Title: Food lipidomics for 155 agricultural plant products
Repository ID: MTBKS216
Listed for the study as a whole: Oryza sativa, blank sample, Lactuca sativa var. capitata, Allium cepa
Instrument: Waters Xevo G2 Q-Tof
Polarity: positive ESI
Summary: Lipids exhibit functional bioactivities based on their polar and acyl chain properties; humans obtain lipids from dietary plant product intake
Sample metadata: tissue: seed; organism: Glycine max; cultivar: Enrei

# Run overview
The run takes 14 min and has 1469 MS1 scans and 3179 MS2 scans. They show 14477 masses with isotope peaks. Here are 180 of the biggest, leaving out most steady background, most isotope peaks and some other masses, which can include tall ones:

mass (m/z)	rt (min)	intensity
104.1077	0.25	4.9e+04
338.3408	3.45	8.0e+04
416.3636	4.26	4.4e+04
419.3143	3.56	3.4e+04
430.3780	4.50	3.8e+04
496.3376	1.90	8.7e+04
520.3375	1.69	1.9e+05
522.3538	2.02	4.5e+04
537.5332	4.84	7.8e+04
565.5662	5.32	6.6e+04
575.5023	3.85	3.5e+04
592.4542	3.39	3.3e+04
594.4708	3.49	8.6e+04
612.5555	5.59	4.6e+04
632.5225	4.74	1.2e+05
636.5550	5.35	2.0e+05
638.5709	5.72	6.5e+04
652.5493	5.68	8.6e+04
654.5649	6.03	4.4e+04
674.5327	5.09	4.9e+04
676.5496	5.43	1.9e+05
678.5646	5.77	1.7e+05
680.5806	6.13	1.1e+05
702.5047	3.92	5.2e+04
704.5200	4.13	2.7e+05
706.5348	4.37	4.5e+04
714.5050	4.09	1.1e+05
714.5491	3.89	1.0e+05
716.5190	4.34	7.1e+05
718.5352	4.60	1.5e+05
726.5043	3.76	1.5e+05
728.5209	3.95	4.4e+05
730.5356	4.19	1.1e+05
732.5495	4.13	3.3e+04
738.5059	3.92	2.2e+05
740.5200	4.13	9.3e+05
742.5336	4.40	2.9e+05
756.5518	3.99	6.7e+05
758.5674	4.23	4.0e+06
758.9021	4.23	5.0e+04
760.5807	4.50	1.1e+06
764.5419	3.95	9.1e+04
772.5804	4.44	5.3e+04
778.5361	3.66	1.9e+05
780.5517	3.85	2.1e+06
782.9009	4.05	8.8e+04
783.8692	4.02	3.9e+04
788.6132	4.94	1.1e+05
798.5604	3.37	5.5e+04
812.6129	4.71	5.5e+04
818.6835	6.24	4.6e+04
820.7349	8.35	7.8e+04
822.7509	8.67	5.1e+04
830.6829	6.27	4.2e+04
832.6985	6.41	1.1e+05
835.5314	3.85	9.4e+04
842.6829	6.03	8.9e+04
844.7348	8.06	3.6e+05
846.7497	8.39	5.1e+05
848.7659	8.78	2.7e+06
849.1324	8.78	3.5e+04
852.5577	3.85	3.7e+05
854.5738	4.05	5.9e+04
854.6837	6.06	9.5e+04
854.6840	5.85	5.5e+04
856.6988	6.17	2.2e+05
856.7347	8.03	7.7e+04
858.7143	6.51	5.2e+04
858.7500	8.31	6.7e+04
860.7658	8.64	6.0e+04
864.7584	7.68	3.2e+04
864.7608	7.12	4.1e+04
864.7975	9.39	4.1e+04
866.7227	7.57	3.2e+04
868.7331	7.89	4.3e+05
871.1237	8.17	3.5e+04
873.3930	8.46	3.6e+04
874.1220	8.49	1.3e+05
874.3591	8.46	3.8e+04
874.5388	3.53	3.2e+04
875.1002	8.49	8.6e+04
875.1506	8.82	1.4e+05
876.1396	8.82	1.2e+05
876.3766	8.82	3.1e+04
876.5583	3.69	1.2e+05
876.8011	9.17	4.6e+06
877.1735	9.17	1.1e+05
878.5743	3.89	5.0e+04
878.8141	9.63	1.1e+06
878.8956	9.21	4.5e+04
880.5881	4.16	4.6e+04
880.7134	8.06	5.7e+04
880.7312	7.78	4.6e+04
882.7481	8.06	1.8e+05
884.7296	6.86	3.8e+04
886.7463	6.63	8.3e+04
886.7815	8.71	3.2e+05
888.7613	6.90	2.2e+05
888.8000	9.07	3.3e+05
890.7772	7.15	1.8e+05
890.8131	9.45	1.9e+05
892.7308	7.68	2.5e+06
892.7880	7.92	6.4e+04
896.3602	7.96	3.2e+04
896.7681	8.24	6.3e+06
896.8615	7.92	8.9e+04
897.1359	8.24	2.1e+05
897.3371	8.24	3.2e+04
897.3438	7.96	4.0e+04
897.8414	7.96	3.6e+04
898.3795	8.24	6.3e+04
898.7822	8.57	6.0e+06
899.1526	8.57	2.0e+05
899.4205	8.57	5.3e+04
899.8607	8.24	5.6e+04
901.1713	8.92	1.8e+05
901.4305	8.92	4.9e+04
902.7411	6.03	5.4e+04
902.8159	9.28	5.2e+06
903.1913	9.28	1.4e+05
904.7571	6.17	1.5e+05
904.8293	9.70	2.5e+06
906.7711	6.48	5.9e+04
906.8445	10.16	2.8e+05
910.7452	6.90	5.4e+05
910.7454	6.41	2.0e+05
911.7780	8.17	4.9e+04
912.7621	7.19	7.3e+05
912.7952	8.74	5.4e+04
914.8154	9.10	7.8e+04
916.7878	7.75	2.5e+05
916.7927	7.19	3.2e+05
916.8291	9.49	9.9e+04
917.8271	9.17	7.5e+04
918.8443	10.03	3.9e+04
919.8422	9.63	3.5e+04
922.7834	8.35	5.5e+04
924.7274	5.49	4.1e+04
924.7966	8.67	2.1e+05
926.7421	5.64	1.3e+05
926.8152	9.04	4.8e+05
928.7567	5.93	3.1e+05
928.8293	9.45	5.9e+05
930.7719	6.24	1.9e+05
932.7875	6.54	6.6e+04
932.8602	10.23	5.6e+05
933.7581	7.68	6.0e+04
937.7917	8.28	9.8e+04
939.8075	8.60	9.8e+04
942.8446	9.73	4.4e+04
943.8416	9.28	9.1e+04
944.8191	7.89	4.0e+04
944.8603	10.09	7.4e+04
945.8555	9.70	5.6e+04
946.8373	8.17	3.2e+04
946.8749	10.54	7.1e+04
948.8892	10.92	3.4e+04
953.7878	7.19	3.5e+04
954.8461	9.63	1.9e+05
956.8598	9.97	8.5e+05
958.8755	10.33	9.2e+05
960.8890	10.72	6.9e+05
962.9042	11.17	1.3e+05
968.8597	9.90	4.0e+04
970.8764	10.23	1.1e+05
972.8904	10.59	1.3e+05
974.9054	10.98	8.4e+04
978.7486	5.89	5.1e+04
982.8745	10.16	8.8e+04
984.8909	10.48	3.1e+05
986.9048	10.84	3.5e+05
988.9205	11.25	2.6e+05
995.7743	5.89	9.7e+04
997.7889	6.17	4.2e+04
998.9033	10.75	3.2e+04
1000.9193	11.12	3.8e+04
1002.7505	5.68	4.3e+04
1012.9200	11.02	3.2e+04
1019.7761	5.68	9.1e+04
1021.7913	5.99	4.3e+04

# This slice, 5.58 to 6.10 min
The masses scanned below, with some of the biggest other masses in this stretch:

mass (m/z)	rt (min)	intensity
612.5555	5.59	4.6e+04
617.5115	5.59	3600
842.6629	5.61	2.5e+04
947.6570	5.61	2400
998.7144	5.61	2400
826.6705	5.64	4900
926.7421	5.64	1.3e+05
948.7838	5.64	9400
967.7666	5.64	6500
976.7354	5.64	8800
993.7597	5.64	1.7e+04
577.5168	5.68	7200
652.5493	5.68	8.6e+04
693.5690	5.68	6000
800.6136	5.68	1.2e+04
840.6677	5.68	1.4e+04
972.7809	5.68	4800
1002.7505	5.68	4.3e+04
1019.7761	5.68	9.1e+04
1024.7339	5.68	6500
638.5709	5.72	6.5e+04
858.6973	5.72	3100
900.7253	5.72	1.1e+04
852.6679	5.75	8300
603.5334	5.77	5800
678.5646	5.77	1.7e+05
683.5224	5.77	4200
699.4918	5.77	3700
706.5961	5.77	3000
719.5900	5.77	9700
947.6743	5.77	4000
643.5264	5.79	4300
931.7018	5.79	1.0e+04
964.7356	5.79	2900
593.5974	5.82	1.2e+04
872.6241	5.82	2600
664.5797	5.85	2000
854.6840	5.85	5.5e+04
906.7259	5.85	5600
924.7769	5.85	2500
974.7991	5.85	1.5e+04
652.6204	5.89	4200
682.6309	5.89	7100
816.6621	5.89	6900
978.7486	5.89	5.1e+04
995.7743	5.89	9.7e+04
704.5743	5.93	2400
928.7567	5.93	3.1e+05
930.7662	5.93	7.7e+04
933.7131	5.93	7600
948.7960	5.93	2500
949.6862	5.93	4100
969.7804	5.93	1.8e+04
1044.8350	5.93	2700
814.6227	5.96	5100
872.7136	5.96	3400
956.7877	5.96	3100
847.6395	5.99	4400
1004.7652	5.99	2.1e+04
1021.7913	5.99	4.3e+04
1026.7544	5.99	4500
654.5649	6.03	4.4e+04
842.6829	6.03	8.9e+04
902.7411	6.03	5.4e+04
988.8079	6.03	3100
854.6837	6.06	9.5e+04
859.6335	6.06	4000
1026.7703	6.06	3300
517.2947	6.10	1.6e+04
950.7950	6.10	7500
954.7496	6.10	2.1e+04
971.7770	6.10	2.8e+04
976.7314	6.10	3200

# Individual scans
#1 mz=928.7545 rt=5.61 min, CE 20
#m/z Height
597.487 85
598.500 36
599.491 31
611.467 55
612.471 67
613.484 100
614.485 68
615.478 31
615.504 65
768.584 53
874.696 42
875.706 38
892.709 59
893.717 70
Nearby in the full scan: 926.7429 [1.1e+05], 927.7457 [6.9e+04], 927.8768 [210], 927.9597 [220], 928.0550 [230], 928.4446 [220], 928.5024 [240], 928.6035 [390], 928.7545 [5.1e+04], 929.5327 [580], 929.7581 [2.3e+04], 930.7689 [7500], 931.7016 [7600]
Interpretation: Composition C57H102NO8+; not identified further. Confidence 0.97.
Assigned peaks: 597.487 C39H65O4+ | 598.500 C35H68NO6+ | 611.467 C39H63O5+ | 613.484 C39H65O5+

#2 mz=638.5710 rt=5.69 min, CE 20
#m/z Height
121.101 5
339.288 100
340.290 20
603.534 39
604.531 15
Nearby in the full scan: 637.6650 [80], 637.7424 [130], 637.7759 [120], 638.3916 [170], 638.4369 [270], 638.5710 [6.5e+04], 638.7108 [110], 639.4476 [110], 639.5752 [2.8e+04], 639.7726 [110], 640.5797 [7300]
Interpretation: [M+NH4]+ of DG 18:1_18:1, C39H72O5 (rule-based lipid annotation). Double-bond positions are not determined.
Assigned peaks: 121.101 C9H13+ | 339.288 C21H39O3+ | 603.534 C39H71O4+ (H2O + NH3 lost) | 604.531 C38H70NO4+

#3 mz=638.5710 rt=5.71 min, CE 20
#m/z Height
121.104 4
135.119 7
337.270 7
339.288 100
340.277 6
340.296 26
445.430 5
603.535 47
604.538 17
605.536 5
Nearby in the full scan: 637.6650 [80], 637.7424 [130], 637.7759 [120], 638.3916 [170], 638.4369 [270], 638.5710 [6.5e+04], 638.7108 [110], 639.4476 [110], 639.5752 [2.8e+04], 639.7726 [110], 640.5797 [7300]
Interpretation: Lipid: DG 18:1_18:1 (C39H72O5, [M+NH4]+). Chain lengths come from the fragments; sn-positions and double-bond positions are open.
Assigned peaks: 339.288 C21H39O3+ | 603.535 C39H71O4+ (H2O + NH3 lost)

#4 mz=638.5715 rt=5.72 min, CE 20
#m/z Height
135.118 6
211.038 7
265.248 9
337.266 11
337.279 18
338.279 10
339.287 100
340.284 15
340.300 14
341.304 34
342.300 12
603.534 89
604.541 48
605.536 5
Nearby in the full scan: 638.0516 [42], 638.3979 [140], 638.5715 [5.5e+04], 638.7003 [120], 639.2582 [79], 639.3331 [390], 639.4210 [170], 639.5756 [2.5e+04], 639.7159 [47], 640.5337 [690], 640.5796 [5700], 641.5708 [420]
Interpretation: Level 3: DG 36:2 | C39H72O5 | [M+NH4]+. Sum composition; the individual chains are not resolved.
Assigned peaks: 340.284 C20H38NO3+ | 340.300 C24H38N+ | 341.304 C21H41O3+ | 342.300 C20H40NO3+ | 603.534 C39H71O4+ (H2O + NH3 lost) | 604.541 C39H72O4+•

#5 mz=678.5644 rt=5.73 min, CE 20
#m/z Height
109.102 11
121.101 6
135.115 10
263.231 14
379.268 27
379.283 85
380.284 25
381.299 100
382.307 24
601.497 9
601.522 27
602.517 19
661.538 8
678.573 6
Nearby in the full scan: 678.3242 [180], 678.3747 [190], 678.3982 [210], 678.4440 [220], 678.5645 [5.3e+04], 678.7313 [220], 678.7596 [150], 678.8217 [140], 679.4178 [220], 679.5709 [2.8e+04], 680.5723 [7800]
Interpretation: Best ion formula, uncertain: C41H76NO6+.
Assigned peaks: 109.102 C8H13+ | 121.101 C9H13+ | 379.283 C23H39O4+ | 381.299 C23H41O4+ | 601.522 C39H69O4+ (C2H7NO2 lost) | 602.517 C38H68NO4+ (C3H8O2 lost) | 661.538 C41H73O6+ (NH3 lost) | 678.573 C41H76NO6+ (precursor)

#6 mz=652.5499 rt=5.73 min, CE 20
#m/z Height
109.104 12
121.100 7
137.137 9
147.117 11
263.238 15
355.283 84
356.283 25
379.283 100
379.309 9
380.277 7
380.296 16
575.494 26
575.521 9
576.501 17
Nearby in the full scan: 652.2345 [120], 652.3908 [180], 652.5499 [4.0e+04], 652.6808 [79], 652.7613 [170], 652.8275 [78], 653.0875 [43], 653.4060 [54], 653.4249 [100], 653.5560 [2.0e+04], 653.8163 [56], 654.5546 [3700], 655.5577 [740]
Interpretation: Composition C39H74NO6+; not identified further. Confidence 1.00. Class: Glycerolipids.
Assigned peaks: 121.100 C9H13+ | 147.117 C11H15+ | 263.238 C18H31O+ | 355.283 C21H39O4+ | 379.283 C23H39O4+ | 380.277 C22H38NO4+ | 575.494 C36H65NO4+• | 576.501 C36H66NO4+ (C3H8O2 lost)

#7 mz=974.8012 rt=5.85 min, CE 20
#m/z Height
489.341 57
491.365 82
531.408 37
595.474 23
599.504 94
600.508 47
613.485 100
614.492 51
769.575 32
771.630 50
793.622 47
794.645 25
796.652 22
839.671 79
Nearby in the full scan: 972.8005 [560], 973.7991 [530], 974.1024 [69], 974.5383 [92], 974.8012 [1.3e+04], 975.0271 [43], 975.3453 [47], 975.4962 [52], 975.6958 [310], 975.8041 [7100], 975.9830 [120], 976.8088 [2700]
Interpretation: No confident match or formula.

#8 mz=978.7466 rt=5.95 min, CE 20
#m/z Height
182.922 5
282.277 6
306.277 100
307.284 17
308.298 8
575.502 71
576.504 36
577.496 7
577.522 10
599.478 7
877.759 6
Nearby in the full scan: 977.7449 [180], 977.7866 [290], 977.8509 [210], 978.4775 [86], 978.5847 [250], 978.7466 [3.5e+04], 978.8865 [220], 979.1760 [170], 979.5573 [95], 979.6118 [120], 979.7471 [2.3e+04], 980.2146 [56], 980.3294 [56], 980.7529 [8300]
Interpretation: Composition C57H105NO9P+; not identified further.

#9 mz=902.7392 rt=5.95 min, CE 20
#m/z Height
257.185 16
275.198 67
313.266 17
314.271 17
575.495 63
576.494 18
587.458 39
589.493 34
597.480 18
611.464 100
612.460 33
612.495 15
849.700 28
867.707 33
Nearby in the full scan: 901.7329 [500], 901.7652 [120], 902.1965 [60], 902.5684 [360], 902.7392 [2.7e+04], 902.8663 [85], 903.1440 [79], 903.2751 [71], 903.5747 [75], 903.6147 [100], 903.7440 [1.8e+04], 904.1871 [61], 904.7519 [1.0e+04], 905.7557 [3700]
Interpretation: Composition C55H100NO8+; not identified further. A better scan would help confirm this.

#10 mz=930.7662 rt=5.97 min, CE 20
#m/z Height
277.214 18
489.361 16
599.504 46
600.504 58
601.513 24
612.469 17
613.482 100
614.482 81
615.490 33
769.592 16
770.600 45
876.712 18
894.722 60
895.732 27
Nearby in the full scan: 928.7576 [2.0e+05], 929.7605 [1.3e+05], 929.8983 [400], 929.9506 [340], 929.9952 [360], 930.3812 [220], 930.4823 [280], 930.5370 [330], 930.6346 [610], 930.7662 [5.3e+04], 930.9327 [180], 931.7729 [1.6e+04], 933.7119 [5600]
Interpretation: Composition C57H102NO8+; not identified further. The selected precursor is its M+2 isotope peak.

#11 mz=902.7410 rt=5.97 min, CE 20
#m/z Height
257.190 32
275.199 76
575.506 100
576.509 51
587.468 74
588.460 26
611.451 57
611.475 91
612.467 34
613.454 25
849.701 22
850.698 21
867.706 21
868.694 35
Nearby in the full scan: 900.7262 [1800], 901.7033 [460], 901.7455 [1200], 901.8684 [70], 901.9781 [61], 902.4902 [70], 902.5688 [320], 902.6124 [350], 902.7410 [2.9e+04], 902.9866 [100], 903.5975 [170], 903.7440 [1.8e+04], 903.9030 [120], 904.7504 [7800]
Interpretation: Composition C55H100NO8+; not identified further. A better scan would help confirm this. Confidence 0.96.
Assigned peaks: 257.190 C18H25O+ | 275.199 C18H27O2+ | 575.506 C37H67O4+ | 576.509 C37H68O4+• | 587.468 C37H63O5+ | 588.460 C36H62NO5+ | 611.451 C35H63O8+ | 611.475 C35H65NO7+• | 613.454 C34H63NO8+• | 849.701 C55H93O6+ (2 H2O + NH3 lost) | 867.706 C55H95O7+ (H2O + NH3 lost)

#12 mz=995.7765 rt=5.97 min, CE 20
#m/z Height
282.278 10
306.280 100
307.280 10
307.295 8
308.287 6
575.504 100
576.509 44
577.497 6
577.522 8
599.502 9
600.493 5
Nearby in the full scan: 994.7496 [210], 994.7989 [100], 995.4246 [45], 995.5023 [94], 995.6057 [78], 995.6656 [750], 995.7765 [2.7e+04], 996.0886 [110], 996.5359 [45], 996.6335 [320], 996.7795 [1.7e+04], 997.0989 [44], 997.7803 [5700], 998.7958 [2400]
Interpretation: Ion C57H108N2O9P+, likely [M+NH4]+ of C57H104NO9P; structure open. Confidence 0.93.
Assigned peaks: 282.278 C18H36NO+ | 306.280 C20H36NO+

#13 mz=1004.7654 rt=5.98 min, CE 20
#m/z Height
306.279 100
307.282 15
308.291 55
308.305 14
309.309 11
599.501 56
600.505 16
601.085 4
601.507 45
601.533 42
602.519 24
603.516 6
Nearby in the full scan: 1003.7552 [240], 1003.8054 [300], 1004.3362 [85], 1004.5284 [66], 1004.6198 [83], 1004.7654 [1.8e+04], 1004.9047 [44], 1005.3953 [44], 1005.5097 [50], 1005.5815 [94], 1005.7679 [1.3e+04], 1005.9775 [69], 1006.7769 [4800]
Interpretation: Best ion formula, uncertain: C59H107NO9P+. Another ion of the same compound would help confirm this. Confidence 0.72.
Assigned peaks: 306.279 C20H36NO+ | 599.501 C39H67O4+

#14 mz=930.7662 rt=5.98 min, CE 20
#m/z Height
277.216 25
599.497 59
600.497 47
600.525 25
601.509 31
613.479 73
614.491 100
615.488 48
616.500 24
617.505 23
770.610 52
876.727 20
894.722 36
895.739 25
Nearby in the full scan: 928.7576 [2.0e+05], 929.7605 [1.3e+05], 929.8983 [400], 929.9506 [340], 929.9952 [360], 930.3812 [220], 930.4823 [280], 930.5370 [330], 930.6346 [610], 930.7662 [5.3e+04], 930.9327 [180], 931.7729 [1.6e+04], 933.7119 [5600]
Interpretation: Composition C57H102NO8+; not identified further. The selected precursor is its M+2 isotope peak. Confidence 0.94.

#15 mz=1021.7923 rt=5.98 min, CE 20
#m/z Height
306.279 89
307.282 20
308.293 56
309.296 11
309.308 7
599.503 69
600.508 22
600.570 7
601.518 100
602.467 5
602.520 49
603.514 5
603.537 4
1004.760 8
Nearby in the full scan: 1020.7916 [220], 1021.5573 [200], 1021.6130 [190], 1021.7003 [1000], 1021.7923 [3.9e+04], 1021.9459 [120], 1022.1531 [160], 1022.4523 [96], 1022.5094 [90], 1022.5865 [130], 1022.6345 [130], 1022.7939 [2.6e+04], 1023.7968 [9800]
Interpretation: Elutes with scan 13, and the two masses fit one molecule, C59H106NO9P, as [M+H]+ there and [M+NH4]+ here. So this ion is probably C59H110N2O9P+.
Ranked candidates for C59H106NO9P [M+NH4]+: CCCCCC=CCC=CCCCCCCCC(=O)NCCOP(=O)(O)OCC(COC(=O)CCCCCCCC=CCCCCCCCC)OC(=O)CCCCCCCC=CCC=CCCCCC: 0.18 | none of these: 0.82
Assigned peaks: 306.279 C20H36NO+ | 600.570 C40H74NO2+

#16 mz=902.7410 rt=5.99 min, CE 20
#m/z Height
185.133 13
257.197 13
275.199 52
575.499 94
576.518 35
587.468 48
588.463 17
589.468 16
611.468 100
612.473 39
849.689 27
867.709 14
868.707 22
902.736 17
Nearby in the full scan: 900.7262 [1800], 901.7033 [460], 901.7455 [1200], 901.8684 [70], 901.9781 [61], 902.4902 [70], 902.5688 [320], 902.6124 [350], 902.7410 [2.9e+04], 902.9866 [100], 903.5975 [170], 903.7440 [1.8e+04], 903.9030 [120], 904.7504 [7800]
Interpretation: Composition C55H100NO8+; not identified further.

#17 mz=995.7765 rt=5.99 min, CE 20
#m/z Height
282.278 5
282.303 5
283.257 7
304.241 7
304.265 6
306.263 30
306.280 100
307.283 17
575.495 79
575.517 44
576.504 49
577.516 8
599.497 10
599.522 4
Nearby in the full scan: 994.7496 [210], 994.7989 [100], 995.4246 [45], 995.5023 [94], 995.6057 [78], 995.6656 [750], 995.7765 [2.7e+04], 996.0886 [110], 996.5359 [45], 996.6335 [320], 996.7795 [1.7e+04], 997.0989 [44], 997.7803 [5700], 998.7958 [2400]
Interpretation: Ion C57H108N2O9P+, likely [M+NH4]+ of C57H104NO9P; structure open. Confidence 0.91.
Assigned peaks: 282.278 C18H36NO+ | 304.265 C20H34NO+ | 306.263 C16H36NO4+ | 306.280 C20H36NO+ | 599.522 C36H71O6+

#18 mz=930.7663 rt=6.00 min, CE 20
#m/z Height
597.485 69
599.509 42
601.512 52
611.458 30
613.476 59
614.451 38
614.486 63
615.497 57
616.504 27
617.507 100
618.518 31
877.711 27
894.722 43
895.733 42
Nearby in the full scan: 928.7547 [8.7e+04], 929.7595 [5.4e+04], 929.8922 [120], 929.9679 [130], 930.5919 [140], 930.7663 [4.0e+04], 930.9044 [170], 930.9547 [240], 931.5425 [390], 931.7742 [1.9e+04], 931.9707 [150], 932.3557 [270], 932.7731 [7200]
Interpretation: Best ion formula, uncertain: C57H102NO8+. The selected precursor is its M+2 isotope peak. Confidence 0.89.

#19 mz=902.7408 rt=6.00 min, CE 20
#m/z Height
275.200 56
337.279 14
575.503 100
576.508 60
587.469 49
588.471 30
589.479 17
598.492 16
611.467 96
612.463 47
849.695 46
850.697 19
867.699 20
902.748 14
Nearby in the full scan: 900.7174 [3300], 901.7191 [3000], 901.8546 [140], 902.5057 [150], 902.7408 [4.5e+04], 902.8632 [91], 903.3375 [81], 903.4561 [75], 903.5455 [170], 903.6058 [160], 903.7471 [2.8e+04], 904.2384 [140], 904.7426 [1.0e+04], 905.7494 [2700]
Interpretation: Best ion formula, uncertain: C55H100NO8+.
Assigned peaks: 275.200 C18H27O2+ | 575.503 C37H67O4+ | 576.508 C37H68O4+• | 587.469 C37H63O5+ | 588.471 C37H64O5+• | 598.492 C39H66O4+• | 612.463 C35H64O8+• | 849.695 C55H93O6+ (2 H2O + NH3 lost) | 902.748 C55H100NO8+ (precursor)

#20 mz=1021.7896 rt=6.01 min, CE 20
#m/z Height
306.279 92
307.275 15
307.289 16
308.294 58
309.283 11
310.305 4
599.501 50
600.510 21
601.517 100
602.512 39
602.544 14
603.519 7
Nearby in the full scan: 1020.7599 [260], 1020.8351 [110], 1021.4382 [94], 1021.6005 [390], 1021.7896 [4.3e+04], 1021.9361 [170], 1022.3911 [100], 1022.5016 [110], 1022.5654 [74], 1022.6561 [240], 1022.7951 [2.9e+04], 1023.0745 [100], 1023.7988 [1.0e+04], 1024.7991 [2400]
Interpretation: Elutes with scan 13, and together they fit one molecule, C59H106NO9P, as [M+H]+ there and [M+NH4]+ here. The ion is then C59H110N2O9P+.
Ranked candidates for C59H106NO9P [M+NH4]+: CCCCCC=CCC=CCCCCCCCC(=O)NCCOP(=O)(O)OCC(COC(=O)CCCCCCCC=CCCCCCCCC)OC(=O)CCCCCCCC=CCC=CCCCCC: 0.18 | none of these: 0.82
Assigned peaks: 306.279 C20H36NO+ | 308.294 C20H38NO+ | 600.510 C35H71NO4P+ | 602.512 C38H68NO4+

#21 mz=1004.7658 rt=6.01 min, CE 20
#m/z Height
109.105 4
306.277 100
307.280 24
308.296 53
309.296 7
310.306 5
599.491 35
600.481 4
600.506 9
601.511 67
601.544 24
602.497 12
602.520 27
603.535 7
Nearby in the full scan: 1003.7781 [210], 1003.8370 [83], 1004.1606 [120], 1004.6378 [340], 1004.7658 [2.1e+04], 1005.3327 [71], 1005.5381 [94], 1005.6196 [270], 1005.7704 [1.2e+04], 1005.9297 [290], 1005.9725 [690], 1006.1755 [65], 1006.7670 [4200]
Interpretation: Elutes with scan 15, and together they fit one molecule, C59H106NO9P, as [M+NH4]+ there and [M+H]+ here. The ion is then C59H107NO9P+.
Assigned peaks: 308.296 C20H38NO+ | 603.535 C39H71O4+

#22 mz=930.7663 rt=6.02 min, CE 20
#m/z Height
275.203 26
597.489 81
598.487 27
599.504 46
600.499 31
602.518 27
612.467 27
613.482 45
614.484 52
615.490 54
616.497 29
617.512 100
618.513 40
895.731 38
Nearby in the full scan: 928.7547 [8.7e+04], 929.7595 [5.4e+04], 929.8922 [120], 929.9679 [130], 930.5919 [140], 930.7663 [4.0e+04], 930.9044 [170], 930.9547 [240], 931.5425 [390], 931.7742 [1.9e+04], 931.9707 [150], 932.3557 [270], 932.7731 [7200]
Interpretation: Composition C57H102NO8+; not identified further. The selected precursor is its M+2 isotope peak. Confidence 0.91.

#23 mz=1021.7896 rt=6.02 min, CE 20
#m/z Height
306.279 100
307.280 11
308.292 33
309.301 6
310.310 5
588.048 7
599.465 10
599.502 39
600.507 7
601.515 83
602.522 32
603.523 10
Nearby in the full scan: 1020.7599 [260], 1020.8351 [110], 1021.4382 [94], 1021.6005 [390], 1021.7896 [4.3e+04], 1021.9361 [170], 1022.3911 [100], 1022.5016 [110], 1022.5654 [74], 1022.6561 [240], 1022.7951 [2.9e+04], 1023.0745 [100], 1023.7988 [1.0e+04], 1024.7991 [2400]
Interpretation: Elutes with scan 13, and together they fit one molecule, C59H106NO9P, as [M+H]+ there and [M+NH4]+ here. So this ion is probably C59H110N2O9P+.
Ranked candidates for C59H106NO9P [M+NH4]+: CCCCCC=CCC=CCCCCCCCC(=O)NCCOP(=O)(O)OCC(COC(=O)CCCCCCCC=CCCCCCCCC)OC(=O)CCCCCCCC=CCC=CCCCCC: 0.18 | none of these: 0.82
Assigned peaks: 306.279 C20H36NO+ | 310.310 C20H40NO+

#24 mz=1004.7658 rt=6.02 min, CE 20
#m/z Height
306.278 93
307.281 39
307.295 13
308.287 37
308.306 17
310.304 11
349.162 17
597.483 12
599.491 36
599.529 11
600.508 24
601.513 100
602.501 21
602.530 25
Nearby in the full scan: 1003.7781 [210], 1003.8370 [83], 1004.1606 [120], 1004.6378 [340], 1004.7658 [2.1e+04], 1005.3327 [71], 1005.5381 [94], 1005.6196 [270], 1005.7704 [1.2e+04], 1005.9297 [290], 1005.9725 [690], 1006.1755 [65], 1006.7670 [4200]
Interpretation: Appears at about the same time as scan 15, and together they fit one molecule, C59H106NO9P, as [M+NH4]+ there and [M+H]+ here. The ion is then C59H107NO9P+.
Ranked candidates for C59H106NO9P [M+H]+: CCCCCC=CCC=CCCCCCCCC(=O)NCCOP(=O)(O)OCC(COC(=O)CCCCCCCC=CCCCCCCCC)OC(=O)CCCCCCCC=CCC=CCCCCC: 0.18 | CCCCCC=CCC=CCCCCCCCCCC(=O)OC(COC(=O)CCCCC=CCCCCCCCCC)COP(=O)(O)OCCNC(=O)CCCCCCCC=CCC=CCCCCC: 0.03 | none of these: 0.79
Assigned peaks: 306.278 C20H36NO+ | 600.508 C35H71NO4P+

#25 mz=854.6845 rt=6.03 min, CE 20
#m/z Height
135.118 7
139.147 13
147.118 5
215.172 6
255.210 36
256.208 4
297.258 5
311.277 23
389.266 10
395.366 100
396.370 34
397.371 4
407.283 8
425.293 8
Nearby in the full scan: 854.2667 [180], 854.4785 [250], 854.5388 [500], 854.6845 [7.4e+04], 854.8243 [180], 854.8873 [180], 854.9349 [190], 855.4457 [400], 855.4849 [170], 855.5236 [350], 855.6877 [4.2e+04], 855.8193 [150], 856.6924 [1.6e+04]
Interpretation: Ion C53H92NO7+, likely [M+NH4]+ of C53H88O7; structure open. Confidence 0.93.
Ranked candidates for C53H88O7 [M+NH4]+: C=C(C)C(CC)CCC(C)C1CCC2C3CC=C4CC(OC5OC(COC(=O)CCCCCCCC=CCC=CCCCCC)C(O)C(O)C5O)CCC4(C)C3CCC12C: 0.10 | CCCCCCC=CCC=CCCCCCCCC(=O)OCC1OC(OC2CCC3(C)C(=CCC4C3CCC3(C)C(C(C)C=CC(C)C(C)C)CCC43)C2)C(O)C(O)C1O: 0.06 | none of these: 0.84
Assigned peaks: 139.147 C10H19+ | 255.210 C19H27+ | 297.258 C22H33+ | 395.366 C29H47+

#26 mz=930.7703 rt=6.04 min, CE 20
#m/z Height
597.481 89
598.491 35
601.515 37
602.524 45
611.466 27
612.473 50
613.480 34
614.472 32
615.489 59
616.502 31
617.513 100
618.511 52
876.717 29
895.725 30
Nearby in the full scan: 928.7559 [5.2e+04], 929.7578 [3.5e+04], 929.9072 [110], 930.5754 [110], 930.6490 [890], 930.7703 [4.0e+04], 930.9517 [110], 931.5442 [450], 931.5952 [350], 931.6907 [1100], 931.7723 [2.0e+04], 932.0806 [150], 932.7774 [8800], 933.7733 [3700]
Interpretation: Best ion formula, uncertain: C57H104NO8+. Confidence 0.80.
Assigned peaks: 602.524 C39H70O4+• | 612.473 C39H64O5+• | 613.480 C39H65O5+ | 615.489 C38H65NO5+• | 616.502 C39H68O5+• | 617.513 C39H69O5+ | 618.511 C38H68NO5+ | 876.717 C57H96O6+•

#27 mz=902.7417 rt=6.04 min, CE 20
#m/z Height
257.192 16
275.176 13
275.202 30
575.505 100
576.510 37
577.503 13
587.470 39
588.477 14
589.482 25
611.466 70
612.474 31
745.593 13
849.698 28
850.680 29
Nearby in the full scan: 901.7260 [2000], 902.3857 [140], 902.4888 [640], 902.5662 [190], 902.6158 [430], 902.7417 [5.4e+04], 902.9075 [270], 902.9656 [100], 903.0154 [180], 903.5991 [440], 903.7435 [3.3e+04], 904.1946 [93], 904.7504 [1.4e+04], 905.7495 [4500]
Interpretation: Best ion formula, uncertain: C55H100NO8+.
Assigned peaks: 257.192 C18H25O+ | 275.202 C18H27O2+ | 575.505 C37H67O4+ | 577.503 C33H69O7+ | 587.470 C37H63O5+ | 588.477 C37H64O5+• | 589.482 C37H65O5+ | 612.474 C39H64O5+• | 849.698 C55H93O6+ (2 H2O + NH3 lost)

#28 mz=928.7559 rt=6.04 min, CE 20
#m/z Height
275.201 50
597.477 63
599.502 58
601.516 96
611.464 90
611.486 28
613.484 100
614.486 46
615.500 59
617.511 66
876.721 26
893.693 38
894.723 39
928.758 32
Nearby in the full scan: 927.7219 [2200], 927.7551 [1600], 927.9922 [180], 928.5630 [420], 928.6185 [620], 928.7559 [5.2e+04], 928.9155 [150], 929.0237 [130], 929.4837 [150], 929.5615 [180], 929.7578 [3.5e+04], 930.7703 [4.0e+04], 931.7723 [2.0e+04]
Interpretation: Composition C57H102NO8+; not identified further. A better scan would help confirm this. Confidence 0.95.
Assigned peaks: 275.201 C18H27O2+ | 597.477 C38H63NO4+• | 599.502 C39H67O4+ | 601.516 C39H69O4+ | 611.464 C39H63O5+ | 611.486 C36H67O7+ | 613.484 C39H65O5+ | 615.500 C39H67O5+ | 617.511 C39H69O5+ | 876.721 C57H96O6+• | 894.723 C56H96NO7+ | 928.758 C57H102NO8+ (precursor)

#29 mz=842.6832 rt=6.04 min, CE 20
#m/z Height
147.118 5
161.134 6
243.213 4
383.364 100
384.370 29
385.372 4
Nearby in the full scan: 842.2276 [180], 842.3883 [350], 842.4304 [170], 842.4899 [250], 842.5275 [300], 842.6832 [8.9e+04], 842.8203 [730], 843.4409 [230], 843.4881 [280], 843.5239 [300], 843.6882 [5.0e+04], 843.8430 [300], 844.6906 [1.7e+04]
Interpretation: Best ion formula, uncertain: C52H92NO7+. A better scan would help confirm this.

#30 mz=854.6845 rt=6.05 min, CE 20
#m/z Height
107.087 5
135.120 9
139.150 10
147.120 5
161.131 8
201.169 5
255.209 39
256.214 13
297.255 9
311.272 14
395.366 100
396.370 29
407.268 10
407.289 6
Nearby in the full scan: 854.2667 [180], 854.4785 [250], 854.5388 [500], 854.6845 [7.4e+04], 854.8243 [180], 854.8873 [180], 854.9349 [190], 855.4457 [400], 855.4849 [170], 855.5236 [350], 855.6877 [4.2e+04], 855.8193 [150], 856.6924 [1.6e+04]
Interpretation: Ion C53H92NO7+, likely [M+NH4]+ of C53H88O7; structure open. Confidence 0.93.
Ranked candidates for C53H88O7 [M+NH4]+: C=C(C)C(CC)CCC(C)C1CCC2C3CC=C4CC(OC5OC(COC(=O)CCCCCCCC=CCC=CCCCCC)C(O)C(O)C5O)CCC4(C)C3CCC12C: 0.10 | CCCCCCC=CCC=CCCCCCCCC(=O)OCC1OC(OC2CCC3(C)C(=CCC4C3CCC3(C)C(C(C)C=CC(C)C(C)C)CCC43)C2)C(O)C(O)C1O: 0.06 | none of these: 0.84
Assigned peaks: 255.209 C19H27+ | 311.272 C23H35+ | 395.366 C29H47+

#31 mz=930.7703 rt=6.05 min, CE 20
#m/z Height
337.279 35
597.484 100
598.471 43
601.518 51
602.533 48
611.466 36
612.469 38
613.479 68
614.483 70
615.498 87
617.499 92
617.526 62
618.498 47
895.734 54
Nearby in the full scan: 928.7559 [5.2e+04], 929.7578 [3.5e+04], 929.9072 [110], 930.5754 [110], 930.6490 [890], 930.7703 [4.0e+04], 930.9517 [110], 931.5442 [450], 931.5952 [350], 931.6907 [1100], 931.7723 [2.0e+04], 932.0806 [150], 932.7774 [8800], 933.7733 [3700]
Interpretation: Best ion formula, uncertain: C57H104NO8+. Confidence 0.59.
Assigned peaks: 598.471 C34H64NO7+ | 601.518 C39H69O4+ | 602.533 C35H72NO6+ | 613.479 C39H65O5+ | 615.498 C39H67O5+ | 617.499 C35H69O8+ | 895.734 C57H99O7+ (H2O + NH3 lost)

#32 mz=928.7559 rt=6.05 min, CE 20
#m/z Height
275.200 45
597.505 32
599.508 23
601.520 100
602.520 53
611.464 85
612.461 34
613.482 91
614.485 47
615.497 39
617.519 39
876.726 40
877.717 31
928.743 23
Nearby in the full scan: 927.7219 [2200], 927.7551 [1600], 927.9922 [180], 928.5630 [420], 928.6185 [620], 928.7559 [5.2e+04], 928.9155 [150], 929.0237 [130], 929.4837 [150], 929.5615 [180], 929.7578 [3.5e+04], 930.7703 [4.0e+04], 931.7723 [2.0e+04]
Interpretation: Composition C57H102NO8+; not identified further. Confidence 0.95. Class: Glycerolipids. A better scan would help confirm this.
Assigned peaks: 275.200 C18H27O2+ | 601.520 C39H69O4+ | 611.464 C39H63O5+ | 612.461 C38H62NO5+ | 613.482 C39H65O5+ | 615.497 C39H67O5+ | 876.726 C53H98NO8+ (C4H4 lost) | 877.717 C56H95NO6+•

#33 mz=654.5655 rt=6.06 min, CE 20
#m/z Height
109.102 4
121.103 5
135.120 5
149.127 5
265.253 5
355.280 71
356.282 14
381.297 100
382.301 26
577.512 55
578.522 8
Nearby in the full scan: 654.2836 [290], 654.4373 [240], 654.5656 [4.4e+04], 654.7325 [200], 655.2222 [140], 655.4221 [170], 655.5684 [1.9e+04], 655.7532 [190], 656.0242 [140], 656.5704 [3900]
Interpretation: Best ion formula, uncertain: C39H76NO6+. A better scan would help confirm this.

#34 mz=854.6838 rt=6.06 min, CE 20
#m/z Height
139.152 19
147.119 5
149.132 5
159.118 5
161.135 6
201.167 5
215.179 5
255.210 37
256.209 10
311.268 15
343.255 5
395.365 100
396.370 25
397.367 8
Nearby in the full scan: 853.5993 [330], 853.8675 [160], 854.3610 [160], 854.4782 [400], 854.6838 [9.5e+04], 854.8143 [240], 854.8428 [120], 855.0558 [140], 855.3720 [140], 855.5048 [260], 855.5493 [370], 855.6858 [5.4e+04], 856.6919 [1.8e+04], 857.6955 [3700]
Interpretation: Ion C53H92NO7+, likely [M+NH4]+ of C53H88O7; structure open. Confidence 0.92.
Ranked candidates for C53H88O7 [M+NH4]+: C=C(C)C(CC)CCC(C)C1CCC2C3CC=C4CC(OC5OC(COC(=O)CCCCCCCC=CCC=CCCCCC)C(O)C(O)C5O)CCC4(C)C3CCC12C: 0.10 | CCCCCCC=CCC=CCCCCCCCC(=O)OCC1OC(OC2CCC3(C)C(=CCC4C3CCC3(C)C(C(C)C=CC(C)C(C)C)CCC43)C2)C(O)C(O)C1O: 0.06 | none of these: 0.84
Assigned peaks: 149.132 C11H17+ | 159.118 C12H15+ | 215.179 C16H23+ | 255.210 C19H27+ | 395.365 C29H47+

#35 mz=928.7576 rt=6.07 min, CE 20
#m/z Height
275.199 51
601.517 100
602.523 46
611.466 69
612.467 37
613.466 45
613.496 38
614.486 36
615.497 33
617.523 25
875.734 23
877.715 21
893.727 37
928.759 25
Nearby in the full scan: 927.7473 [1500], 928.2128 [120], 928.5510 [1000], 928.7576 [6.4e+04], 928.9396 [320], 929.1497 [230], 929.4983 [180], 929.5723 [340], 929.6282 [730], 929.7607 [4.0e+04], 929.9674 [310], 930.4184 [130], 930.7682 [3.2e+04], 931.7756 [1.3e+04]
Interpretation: Best ion formula, uncertain: C57H102NO8+. Confidence 0.56.
Assigned peaks: 275.199 C18H27O2+ | 601.517 C39H69O4+ | 602.523 C39H70O4+• | 611.466 C39H63O5+ | 613.466 C35H65O8+ | 615.497 C39H67O5+ | 875.734 C54H99O8+ (C3H3N lost) | 877.715 C56H95NO6+• | 893.727 C57H97O7+ (H2O + NH3 lost) | 928.759 C57H102NO8+ (precursor)

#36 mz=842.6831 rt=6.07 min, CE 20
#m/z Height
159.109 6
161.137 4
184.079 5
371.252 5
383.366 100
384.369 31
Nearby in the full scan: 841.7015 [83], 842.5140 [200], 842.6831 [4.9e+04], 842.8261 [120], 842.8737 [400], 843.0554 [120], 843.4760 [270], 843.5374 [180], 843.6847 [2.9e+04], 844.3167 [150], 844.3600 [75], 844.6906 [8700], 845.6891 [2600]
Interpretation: Ion C52H92NO7+, likely [M+NH4]+ of C52H88O7; structure open. A better scan would help confirm this. Confidence 0.71.
Assigned peaks: 383.366 C28H47+

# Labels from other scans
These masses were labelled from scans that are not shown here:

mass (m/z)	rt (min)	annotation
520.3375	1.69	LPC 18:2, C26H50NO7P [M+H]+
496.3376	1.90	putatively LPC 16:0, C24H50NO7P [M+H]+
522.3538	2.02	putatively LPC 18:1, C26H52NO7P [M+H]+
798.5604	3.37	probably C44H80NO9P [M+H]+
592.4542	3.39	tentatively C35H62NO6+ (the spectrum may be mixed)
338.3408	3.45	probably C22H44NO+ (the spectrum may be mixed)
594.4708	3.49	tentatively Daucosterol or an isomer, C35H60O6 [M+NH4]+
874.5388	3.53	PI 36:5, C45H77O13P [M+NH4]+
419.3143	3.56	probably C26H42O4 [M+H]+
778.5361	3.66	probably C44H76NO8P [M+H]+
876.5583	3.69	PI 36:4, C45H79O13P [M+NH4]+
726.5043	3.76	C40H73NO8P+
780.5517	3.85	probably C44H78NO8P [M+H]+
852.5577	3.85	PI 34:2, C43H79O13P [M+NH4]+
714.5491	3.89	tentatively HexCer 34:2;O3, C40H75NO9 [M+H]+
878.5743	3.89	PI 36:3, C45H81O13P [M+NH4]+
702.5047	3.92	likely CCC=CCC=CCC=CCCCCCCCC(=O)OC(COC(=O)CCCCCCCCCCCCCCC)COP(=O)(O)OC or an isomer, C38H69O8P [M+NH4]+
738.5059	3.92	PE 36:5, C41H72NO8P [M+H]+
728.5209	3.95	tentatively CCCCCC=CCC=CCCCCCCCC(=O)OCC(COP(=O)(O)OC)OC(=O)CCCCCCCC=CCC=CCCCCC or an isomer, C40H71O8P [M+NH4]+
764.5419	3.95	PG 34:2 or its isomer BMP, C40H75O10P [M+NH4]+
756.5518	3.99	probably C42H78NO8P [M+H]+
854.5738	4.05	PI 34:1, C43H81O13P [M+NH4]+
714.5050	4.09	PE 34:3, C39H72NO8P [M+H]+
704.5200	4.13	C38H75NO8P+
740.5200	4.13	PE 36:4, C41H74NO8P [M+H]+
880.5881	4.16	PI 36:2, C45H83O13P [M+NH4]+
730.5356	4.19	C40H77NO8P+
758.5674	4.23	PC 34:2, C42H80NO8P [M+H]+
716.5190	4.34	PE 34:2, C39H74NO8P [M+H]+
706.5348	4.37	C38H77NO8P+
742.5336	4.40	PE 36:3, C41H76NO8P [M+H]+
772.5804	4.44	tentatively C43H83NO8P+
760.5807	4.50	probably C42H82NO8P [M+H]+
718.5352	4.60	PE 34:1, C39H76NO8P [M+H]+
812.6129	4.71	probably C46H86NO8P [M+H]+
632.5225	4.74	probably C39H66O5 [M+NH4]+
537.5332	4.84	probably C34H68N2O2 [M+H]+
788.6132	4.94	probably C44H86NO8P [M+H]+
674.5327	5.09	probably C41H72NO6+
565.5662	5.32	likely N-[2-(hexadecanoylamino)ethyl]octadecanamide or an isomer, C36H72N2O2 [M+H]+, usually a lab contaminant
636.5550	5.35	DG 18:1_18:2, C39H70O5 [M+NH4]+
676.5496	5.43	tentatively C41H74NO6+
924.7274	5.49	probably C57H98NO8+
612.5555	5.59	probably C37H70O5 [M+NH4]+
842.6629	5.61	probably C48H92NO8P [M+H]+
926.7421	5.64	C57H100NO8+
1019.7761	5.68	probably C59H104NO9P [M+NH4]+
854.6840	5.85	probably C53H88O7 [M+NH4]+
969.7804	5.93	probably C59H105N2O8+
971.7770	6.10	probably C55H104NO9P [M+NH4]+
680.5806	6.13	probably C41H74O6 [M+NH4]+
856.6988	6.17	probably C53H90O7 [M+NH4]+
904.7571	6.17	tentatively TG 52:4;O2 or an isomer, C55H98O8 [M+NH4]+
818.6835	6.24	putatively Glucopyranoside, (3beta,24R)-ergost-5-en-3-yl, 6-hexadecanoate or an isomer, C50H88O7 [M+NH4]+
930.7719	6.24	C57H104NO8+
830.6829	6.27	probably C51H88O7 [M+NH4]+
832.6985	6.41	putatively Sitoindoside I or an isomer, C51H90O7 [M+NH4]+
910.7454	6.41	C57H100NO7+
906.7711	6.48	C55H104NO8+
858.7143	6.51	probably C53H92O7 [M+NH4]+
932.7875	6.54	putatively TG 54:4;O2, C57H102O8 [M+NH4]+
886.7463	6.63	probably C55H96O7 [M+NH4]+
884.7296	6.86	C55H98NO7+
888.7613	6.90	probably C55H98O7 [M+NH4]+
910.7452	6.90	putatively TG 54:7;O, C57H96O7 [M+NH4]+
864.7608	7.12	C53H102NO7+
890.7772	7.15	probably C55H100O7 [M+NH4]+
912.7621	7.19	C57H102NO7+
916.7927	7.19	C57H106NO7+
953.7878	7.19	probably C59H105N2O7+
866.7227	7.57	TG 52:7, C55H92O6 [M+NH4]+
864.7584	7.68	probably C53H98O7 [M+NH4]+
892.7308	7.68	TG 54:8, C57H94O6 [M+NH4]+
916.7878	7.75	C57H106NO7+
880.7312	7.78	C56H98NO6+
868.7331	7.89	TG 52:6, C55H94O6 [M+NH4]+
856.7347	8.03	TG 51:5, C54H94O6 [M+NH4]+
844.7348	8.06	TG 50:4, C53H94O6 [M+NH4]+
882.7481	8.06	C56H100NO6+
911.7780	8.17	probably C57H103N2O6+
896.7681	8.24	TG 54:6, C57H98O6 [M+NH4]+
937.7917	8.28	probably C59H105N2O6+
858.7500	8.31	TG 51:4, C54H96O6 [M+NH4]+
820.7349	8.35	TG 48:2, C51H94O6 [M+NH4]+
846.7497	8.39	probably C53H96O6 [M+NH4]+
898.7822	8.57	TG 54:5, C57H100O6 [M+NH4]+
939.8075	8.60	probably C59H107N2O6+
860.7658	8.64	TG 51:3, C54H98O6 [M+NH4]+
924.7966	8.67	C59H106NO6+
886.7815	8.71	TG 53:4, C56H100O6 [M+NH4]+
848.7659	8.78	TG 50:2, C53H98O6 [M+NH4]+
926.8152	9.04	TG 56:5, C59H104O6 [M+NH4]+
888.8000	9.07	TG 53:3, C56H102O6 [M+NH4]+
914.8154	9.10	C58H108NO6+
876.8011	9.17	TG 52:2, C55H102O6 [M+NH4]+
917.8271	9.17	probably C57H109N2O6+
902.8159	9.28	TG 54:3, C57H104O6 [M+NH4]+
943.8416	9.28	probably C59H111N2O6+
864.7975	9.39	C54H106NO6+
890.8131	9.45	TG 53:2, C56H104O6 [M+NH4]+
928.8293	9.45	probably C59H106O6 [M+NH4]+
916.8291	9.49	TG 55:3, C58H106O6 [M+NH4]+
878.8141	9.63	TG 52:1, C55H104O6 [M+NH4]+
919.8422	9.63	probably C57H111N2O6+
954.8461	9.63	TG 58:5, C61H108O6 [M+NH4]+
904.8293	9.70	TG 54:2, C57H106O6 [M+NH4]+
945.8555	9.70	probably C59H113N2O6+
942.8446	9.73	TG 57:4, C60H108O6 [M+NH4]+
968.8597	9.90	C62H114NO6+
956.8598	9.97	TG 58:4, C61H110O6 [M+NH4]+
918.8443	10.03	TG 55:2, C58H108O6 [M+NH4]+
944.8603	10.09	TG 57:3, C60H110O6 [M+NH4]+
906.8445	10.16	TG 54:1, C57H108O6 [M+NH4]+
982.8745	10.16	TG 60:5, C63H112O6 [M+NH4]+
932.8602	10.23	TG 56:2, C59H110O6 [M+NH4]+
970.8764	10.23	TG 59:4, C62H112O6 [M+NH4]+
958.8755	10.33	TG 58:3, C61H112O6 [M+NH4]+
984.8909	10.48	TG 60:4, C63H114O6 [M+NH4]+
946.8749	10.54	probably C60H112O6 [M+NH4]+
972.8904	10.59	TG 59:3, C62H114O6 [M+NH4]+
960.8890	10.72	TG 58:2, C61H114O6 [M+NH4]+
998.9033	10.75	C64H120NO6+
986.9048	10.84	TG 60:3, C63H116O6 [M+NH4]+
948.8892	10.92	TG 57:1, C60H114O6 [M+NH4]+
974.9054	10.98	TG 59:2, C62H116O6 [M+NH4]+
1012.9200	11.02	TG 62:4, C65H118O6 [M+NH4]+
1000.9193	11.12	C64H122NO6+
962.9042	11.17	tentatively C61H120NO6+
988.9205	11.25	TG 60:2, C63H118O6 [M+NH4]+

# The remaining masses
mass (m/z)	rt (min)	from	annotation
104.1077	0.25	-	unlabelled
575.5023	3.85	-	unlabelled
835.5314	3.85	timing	probably [M+H]+ of the molecule that gives 852.5577 (PI 34:2)
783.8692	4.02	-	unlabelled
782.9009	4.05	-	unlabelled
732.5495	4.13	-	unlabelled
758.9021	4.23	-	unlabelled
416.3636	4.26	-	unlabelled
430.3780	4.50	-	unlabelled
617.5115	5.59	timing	probably [M+Na]+ of the molecule that gives 612.5555 (C37H70O5)
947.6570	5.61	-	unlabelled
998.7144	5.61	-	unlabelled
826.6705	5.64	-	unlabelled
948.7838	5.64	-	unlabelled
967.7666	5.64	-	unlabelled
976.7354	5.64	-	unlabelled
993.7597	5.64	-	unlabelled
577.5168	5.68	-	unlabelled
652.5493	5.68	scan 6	C39H74NO6+
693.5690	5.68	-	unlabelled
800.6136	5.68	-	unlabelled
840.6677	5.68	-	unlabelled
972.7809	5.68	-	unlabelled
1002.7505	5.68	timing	probably [M+H]+ of the molecule that gives 1019.7761 (C59H104NO9P)
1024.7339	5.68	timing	probably [M+Na]+ of the molecule that gives 1019.7761 (C59H104NO9P)
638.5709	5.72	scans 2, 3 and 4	DG 18:1_18:1, C39H72O5 [M+NH4]+
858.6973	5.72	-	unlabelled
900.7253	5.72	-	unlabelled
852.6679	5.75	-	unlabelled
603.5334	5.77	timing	probably [M+H-H2O]+ of the molecule that gives 638.5709 (DG 18:1_18:1)
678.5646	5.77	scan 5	tentatively C41H76NO6+, which with 683.5224 and 699.4918 fits [M+NH4]+ of C41H72O6
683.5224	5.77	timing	probably [M+Na]+ of the molecule that gives 678.5646 (tentatively C41H72O6)
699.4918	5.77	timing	probably [M+K]+ of the molecule that gives 678.5646 (tentatively C41H72O6)
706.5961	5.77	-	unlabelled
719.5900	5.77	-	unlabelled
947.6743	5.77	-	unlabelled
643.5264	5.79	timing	probably [M+Na]+ of the molecule that gives 638.5709 (DG 18:1_18:1)
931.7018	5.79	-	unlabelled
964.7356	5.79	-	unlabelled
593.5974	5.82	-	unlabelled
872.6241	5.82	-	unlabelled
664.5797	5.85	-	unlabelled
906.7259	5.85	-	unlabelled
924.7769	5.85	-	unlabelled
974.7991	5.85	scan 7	unlabelled
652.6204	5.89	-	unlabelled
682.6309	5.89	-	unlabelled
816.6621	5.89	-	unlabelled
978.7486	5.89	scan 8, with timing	probably [M+H]+ of the molecule that gives 995.7743 (C57H104NO9P)
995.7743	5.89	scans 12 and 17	probably C57H104NO9P [M+NH4]+
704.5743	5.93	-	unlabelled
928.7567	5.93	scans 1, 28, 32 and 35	C57H102NO8+, which with 933.7131 and 949.6862 fits [M+NH4]+ of C57H98O8
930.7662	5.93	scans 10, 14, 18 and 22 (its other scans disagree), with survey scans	probably an isotope peak of 928.7567
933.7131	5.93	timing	probably [M+Na]+ of the molecule that gives 928.7567 (C57H98O8)
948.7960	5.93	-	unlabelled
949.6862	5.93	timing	probably [M+K]+ of the molecule that gives 928.7567 (C57H98O8)
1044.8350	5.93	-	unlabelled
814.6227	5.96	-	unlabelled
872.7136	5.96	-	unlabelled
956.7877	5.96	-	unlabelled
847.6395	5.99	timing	probably [M+Na]+ of the molecule that gives 842.6829 (C52H88O7)
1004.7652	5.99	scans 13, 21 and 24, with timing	probably [M+H]+ of the molecule that gives 1021.7913 (C59H106NO9P)
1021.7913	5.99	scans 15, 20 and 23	probably C59H106NO9P [M+NH4]+
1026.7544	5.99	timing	probably [M+Na]+ of the molecule that gives 1021.7913 (C59H106NO9P)
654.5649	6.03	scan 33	tentatively C39H76NO6+
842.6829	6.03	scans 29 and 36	probably C52H88O7 [M+NH4]+
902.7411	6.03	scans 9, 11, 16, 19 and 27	probably C55H100NO8+
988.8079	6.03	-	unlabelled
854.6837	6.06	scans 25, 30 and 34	probably C53H88O7 [M+NH4]+
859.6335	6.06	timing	probably [M+Na]+ of the molecule that gives 854.6837 (C53H88O7)
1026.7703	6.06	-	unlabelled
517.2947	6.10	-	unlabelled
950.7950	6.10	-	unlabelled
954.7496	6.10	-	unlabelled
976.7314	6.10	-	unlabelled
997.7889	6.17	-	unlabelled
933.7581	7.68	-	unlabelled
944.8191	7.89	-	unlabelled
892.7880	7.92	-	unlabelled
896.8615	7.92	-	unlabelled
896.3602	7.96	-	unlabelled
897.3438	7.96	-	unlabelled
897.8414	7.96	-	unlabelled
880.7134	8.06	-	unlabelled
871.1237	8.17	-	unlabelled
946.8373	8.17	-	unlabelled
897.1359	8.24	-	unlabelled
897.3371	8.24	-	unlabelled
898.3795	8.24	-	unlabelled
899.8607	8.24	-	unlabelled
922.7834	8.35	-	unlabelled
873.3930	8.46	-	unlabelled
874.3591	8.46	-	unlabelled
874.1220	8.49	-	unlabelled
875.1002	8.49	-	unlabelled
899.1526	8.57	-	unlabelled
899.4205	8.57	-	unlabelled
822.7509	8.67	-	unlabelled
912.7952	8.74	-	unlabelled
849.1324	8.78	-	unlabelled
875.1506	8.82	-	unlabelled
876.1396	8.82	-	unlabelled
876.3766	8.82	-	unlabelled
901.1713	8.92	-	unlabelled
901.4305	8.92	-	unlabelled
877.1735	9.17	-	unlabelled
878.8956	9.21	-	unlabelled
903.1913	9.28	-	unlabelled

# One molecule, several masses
- At 3.85 min, 2 masses probably come from one molecule, PI 34:2 (C43H79O13P): 852.5577 [M+NH4]+ and 835.5314 [M+H]+.
- At 5.59 min, 2 masses probably come from one molecule, C37H70O5: 612.5555 [M+NH4]+ and 617.5115 [M+Na]+.
- At 5.68 min, 3 masses probably come from one molecule, C59H104NO9P: 1019.7761 [M+NH4]+, 1002.7505 [M+H]+ and 1024.7339 [M+Na]+.
- At 5.72 min, 3 masses probably come from one molecule, DG 18:1_18:1 (C39H72O5): 638.5709 [M+NH4]+, 643.5264 [M+Na]+ and 603.5334 [M+H-H2O]+.
- At 5.77 min, 3 masses probably come from one molecule, C41H72O6: 678.5646 [M+NH4]+, 683.5224 [M+Na]+ and 699.4918 [M+K]+.
- At 5.89 min, 2 masses probably come from one molecule, C57H104NO9P: 995.7743 [M+NH4]+ and 978.7486 [M+H]+.
- At 5.93 min, 3 masses probably come from one molecule, C57H98O8: 928.7567 [M+NH4]+, 933.7131 [M+Na]+ and 949.6862 [M+K]+.
- At 5.99 min, 3 masses probably come from one molecule, C59H106NO9P: 1021.7913 [M+NH4]+, 1004.7652 [M+H]+ and 1026.7544 [M+Na]+.
- At 6.03 min, 2 masses probably come from one molecule, C52H88O7: 842.6829 [M+NH4]+ and 847.6395 [M+Na]+.
- At 6.06 min, 2 masses probably come from one molecule, C53H88O7: 854.6837 [M+NH4]+ and 859.6335 [M+Na]+.